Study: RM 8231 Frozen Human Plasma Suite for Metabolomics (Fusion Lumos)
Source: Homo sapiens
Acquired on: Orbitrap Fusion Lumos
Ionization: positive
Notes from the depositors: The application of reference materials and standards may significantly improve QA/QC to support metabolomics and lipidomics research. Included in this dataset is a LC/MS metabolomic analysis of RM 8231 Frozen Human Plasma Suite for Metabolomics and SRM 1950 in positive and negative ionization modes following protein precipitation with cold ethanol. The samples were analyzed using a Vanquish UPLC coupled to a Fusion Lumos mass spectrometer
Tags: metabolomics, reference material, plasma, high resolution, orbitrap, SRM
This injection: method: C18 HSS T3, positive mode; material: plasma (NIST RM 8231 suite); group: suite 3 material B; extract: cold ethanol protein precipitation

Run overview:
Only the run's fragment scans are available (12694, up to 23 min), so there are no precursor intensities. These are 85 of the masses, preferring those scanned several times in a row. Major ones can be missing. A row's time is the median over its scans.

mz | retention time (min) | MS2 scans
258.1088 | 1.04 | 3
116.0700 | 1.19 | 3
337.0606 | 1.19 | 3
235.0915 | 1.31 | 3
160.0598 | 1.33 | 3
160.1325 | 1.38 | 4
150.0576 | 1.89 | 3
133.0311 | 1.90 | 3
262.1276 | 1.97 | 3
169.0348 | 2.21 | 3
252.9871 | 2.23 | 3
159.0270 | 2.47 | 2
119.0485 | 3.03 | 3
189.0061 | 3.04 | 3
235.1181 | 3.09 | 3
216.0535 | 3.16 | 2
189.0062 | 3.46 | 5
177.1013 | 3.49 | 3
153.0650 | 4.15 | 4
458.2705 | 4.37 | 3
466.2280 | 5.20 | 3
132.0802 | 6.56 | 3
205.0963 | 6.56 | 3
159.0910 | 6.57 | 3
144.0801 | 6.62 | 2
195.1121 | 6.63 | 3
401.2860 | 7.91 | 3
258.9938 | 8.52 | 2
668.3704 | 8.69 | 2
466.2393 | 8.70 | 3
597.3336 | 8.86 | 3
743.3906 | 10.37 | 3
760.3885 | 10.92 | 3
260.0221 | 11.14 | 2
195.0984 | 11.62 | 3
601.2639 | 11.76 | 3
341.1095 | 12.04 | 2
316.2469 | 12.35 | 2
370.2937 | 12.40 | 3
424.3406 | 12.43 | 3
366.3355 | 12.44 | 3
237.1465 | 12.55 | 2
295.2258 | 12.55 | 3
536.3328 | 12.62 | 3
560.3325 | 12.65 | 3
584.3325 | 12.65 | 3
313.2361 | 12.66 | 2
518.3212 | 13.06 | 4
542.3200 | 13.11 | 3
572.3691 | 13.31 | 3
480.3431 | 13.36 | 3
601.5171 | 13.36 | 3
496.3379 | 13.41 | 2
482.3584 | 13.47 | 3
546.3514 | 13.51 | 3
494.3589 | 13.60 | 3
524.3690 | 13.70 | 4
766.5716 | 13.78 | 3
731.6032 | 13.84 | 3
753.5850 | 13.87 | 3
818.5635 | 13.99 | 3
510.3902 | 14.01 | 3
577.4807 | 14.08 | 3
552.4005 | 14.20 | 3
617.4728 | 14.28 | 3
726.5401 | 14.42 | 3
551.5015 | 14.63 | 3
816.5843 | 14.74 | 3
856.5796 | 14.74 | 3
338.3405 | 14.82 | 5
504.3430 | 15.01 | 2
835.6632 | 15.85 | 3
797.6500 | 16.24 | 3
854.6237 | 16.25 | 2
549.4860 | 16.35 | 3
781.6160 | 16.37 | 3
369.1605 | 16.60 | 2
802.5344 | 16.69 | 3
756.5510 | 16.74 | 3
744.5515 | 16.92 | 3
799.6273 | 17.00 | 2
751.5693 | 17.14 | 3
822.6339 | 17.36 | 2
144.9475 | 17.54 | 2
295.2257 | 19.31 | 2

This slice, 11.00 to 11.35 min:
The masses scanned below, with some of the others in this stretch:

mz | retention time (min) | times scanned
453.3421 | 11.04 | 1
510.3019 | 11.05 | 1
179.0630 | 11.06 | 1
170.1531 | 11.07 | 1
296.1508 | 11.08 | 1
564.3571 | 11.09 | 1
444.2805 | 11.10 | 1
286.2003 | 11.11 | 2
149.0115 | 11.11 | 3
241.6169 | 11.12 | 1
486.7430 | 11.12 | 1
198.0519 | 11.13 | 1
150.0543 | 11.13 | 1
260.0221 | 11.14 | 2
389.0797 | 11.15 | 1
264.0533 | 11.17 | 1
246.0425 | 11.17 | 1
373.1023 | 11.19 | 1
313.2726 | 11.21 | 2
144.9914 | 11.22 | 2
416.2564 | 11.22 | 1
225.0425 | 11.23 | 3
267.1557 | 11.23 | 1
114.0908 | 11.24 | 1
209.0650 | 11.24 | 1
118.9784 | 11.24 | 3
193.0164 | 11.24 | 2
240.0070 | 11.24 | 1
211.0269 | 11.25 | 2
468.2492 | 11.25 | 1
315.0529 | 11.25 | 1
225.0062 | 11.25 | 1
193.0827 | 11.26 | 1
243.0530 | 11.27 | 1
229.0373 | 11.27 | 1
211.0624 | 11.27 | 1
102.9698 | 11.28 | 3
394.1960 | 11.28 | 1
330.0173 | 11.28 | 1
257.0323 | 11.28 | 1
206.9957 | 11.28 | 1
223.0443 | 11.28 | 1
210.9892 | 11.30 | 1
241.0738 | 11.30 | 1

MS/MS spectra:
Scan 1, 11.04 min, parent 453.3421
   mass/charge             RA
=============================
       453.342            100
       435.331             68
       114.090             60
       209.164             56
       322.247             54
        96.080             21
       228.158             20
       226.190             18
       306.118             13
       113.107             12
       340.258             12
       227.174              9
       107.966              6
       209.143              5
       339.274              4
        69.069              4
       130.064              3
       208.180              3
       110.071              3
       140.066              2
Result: The ion is C24H45N4O4+. Estimated probability 0.99. Class: Lactams.
Fragment ions: m/z 69.069 C5H9+; m/z 96.080 C6H10N+; m/z 110.071 C5H8N3+; m/z 113.107 C6H13N2+; m/z 114.090 C6H12NO+; m/z 130.064 C9H8N+; m/z 208.180 C12H22N3+; m/z 209.164 C12H21N2O+; m/z 226.190 C12H24N3O+; m/z 227.174 C12H23N2O2+; m/z 228.158 C12H22NO3+; m/z 322.247 C18H32N3O2+; m/z 339.274 C18H35N4O2+; m/z 340.258 C18H34N3O3+; m/z 453.342 C24H45N4O4+ (precursor)

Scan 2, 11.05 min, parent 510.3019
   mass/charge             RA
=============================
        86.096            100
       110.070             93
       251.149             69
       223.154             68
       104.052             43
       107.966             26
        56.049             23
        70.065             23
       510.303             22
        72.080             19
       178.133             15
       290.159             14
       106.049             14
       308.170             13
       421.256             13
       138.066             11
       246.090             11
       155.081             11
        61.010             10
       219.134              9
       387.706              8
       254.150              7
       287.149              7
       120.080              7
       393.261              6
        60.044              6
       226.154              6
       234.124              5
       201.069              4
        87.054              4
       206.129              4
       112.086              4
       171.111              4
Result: Ion C23H40N7O6+, likely [M+H]+ of C23H39N7O6; structure open. Estimated probability 0.71.
Fragment ions: m/z 56.049 C3H6N+; m/z 60.044 C2H6NO+; m/z 70.065 C4H8N+; m/z 72.080 C4H10N+; m/z 86.096 C5H12N+; m/z 87.054 C3H7N2O+; m/z 106.049 C3H8NO3+; m/z 110.070 C5H8N3+; m/z 120.080 C8H10N+; m/z 138.066 C6H8N3O+; m/z 155.081 C7H11N2O2+; m/z 178.133 C10H16N3+; m/z 201.069 C16H9+; m/z 219.134 C10H15N6+; m/z 223.154 C11H19N4O+; m/z 226.154 C11H20N3O2+; m/z 246.090 C17H12NO+; m/z 251.149 C12H19N4O2+; m/z 287.149 C15H19N4O2+; m/z 290.159 C14H20N5O2+; m/z 308.170 C14H22N5O3+; m/z 421.256 C23H31N7O+•; m/z 510.303 C23H40N7O6+ (precursor)
Ranked candidates for C23H39N7O6 [M+H]+: CC(C)CC(NC(=O)CNC(=O)C(CC(C)C)NC(=O)C(N)Cc1cnc[nH]1)C(=O)NC(C)C(=O)O (0.10); not listed (0.90)

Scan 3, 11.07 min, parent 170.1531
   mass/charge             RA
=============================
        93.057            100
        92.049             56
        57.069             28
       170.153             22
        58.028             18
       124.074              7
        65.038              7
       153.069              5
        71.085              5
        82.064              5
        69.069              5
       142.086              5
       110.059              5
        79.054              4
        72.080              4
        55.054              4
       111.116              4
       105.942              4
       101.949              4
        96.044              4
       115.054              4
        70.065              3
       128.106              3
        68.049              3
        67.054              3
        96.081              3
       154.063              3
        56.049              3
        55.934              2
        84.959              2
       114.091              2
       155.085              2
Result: Ion C10H20NO+, likely [M+H]+ of C10H19NO; structure open.

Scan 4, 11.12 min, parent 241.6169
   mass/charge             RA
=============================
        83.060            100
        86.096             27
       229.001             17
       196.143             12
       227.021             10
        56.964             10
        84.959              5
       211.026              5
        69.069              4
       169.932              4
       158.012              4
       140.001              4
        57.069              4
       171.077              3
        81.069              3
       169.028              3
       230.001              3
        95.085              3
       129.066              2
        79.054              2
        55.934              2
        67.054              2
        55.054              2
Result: Formula: undetermined. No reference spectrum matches.

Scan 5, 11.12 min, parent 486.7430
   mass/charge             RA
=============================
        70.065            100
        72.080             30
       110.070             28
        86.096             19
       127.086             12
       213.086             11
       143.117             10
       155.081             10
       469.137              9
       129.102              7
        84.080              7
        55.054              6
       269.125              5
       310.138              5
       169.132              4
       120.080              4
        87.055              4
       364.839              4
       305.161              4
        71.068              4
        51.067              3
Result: By mass alone: 155.081 C7H11N2O2+, 143.117 C7H15N2O+, 129.102 C6H13N2O+, 127.086 C6H11N2O+, 110.070 C5H8N3+, 86.096 C5H12N+, 84.080 C5H10N+, 72.080 C4H10N+, 70.065 C4H8N+, 55.054 C4H7+. Formula: undetermined. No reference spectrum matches.

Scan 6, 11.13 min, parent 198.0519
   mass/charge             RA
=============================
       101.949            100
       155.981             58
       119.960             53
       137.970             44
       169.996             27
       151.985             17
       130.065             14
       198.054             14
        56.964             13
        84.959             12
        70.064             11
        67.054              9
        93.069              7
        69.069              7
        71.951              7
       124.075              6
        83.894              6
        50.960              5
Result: Likely metal adduct ion. Estimated probability 0.62.

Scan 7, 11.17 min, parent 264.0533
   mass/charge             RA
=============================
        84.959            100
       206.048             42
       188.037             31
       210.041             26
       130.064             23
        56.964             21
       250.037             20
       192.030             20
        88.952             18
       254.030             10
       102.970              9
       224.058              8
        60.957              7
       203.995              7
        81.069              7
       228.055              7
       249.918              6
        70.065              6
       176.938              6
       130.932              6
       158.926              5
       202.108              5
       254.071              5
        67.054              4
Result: By mass alone: 130.064 C9H8N+, 81.069 C6H9+, 70.065 C4H8N+. Formula: undetermined. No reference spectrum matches.

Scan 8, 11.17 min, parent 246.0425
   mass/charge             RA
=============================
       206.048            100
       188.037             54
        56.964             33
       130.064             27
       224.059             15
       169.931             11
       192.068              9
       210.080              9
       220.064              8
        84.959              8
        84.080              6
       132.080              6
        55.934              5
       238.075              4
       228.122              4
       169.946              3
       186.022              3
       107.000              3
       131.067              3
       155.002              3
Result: Likely calcium adduct ion: CaC11H12NO3+. Estimated probability 0.56.

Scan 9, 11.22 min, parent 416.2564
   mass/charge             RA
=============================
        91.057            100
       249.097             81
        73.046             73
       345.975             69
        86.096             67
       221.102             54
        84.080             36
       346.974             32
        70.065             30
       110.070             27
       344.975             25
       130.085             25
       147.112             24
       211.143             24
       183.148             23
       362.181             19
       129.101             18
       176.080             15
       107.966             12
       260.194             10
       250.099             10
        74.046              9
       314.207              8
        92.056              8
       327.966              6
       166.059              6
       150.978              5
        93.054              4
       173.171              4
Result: By mass alone: 166.059 C7H8N3O2+, 147.112 C6H15N2O2+, 130.085 C6H12NO2+, 129.101 C6H13N2O+, 110.070 C5H8N3+, 86.096 C5H12N+, 84.080 C5H10N+, 70.065 C4H8N+. Formula: undetermined. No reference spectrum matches.

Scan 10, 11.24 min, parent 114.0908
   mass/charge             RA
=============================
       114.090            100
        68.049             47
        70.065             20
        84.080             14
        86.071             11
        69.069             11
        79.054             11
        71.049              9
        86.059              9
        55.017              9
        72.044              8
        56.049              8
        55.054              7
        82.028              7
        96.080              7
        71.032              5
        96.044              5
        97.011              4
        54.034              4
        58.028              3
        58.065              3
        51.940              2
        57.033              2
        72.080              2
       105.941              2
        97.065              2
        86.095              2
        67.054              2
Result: Ion C6H12NO+, likely [M+H]+ of C6H11NO; structure open. Estimated probability 0.72.
Fragment ions: m/z 54.034 C3H4N+; m/z 55.017 C3H3O+; m/z 55.054 C4H7+; m/z 56.049 C3H6N+; m/z 57.033 C3H5O+; m/z 58.028 C2H4NO+; m/z 58.065 C3H8N+; m/z 68.049 C4H6N+; m/z 69.069 C5H9+; m/z 70.065 C4H8N+; m/z 71.049 C4H7O+; m/z 72.044 C3H6NO+; m/z 72.080 C4H10N+; m/z 79.054 C6H7+; m/z 84.080 C5H10N+; m/z 86.059 C4H8NO+; m/z 96.080 C6H10N+; m/z 114.090 C6H12NO+ (precursor)
Ranked candidates for C6H11NO [M+H]+: Caprolactam, OC1=NCCCCC1 (0.33); 2-imino-4-methylpentanal, CC(C)CC(=N)C=O (0.05); 2-iminohexanal, CCCCC(=N)C=O (0.05); not listed (0.57)

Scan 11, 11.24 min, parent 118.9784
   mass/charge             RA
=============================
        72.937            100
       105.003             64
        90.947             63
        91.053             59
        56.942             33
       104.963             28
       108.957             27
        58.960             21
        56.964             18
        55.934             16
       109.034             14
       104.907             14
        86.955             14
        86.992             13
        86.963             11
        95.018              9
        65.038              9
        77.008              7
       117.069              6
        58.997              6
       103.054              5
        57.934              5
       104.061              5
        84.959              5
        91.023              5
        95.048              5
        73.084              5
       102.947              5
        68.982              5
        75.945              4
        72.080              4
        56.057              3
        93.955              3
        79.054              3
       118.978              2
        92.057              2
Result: Likely inorganic or metal-containing ion. Estimated probability 0.80.

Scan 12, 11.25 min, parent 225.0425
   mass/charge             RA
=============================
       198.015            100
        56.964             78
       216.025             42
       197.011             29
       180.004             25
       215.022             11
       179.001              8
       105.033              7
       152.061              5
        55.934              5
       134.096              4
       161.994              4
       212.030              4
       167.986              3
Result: Likely metal adduct ion. A better scan would help confirm this. Estimated probability 0.74.

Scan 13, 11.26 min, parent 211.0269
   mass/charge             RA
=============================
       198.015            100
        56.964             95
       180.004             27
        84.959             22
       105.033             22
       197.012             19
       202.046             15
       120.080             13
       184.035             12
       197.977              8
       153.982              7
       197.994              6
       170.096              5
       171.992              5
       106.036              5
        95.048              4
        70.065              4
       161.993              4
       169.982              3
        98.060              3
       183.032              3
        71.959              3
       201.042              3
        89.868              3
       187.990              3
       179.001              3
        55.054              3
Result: Likely calcium adduct ion: CaC9H10NONa+. Estimated probability 0.52.

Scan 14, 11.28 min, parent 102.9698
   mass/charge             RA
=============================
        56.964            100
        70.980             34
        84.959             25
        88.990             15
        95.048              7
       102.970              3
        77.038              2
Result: Likely calcium adduct ion: CaCH3O3+. Estimated probability 0.91.

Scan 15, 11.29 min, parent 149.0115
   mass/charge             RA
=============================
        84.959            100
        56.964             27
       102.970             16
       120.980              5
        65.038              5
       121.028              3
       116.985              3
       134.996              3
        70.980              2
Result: Likely calcium adduct ion: CaC3H9O4+. Estimated probability 0.96.

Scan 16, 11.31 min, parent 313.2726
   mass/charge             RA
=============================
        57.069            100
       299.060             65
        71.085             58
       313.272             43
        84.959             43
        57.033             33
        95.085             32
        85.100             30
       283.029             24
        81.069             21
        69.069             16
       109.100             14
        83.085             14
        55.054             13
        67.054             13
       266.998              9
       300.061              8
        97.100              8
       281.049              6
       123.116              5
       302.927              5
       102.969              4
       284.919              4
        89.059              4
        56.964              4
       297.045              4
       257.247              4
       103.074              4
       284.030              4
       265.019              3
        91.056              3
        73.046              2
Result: Tentatively the lipid MG 16:0 (C19H38O4, [M+H-H2O]+). Estimated probability 0.63.
Fragment ions: m/z 55.054 C4H7+; m/z 57.033 C3H5O+; m/z 57.069 C4H9+; m/z 67.054 C5H7+; m/z 69.069 C5H9+; m/z 71.085 C5H11+; m/z 81.069 C6H9+; m/z 83.085 C6H11+; m/z 85.100 C6H13+; m/z 95.085 C7H11+; m/z 97.100 C7H13+; m/z 109.100 C8H13+; m/z 123.116 C9H15+; m/z 313.272 C19H37O3+ (precursor)

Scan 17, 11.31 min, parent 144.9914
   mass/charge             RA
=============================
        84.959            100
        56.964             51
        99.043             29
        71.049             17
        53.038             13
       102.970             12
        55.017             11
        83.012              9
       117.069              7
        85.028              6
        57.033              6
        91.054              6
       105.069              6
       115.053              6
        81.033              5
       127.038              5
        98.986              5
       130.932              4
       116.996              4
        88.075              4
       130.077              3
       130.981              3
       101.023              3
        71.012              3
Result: By mass alone: 83.012 C4H3O2+. Formula: undetermined. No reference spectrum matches.

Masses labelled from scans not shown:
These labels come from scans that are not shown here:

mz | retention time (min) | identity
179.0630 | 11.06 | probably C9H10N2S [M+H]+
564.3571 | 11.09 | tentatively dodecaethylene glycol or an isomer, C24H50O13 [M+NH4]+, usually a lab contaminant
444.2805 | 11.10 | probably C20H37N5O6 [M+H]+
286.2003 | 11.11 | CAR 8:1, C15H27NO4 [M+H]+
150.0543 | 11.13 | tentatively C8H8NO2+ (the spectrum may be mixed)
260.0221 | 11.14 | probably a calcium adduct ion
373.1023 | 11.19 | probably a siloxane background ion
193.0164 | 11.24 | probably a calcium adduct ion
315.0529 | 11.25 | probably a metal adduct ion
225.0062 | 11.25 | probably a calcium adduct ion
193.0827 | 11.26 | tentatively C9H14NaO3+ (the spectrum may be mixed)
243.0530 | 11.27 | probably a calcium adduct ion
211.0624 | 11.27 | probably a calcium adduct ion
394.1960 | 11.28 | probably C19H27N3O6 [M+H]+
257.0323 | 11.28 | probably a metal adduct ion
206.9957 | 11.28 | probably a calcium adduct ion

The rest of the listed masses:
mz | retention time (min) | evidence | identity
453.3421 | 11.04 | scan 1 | C24H45N4O4+
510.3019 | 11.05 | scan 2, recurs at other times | probably C23H39N7O6 [M+H]+ (perhaps background, or a peak's tail)
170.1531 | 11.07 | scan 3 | probably C10H19NO [M+H]+
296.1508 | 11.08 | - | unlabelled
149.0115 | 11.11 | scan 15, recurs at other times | probably a calcium adduct ion (perhaps background, or a peak's tail)
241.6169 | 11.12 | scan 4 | unlabelled
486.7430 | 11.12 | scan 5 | unlabelled
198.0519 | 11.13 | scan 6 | probably a metal adduct ion
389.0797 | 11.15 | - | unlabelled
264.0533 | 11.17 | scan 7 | unlabelled
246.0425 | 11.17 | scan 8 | probably a calcium adduct ion
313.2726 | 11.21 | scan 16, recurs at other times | tentatively MG 16:0, C19H38O4 [M+H-H2O]+ (perhaps background, or a peak's tail)
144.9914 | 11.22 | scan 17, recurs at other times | unlabelled (perhaps background, or a peak's tail)
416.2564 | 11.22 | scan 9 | unlabelled
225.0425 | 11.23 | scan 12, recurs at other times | probably a metal adduct ion (perhaps background, or a peak's tail)
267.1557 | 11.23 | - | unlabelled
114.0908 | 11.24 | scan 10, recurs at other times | probably C6H11NO [M+H]+ (perhaps background, or a peak's tail)
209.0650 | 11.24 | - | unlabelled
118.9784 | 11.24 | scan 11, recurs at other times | probably an inorganic or metal-containing ion (perhaps background, or a peak's tail)
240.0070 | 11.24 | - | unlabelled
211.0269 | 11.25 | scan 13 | probably a calcium adduct ion
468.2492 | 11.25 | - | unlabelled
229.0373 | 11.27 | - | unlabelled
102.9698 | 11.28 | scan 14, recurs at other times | probably a calcium adduct ion (perhaps background, or a peak's tail)
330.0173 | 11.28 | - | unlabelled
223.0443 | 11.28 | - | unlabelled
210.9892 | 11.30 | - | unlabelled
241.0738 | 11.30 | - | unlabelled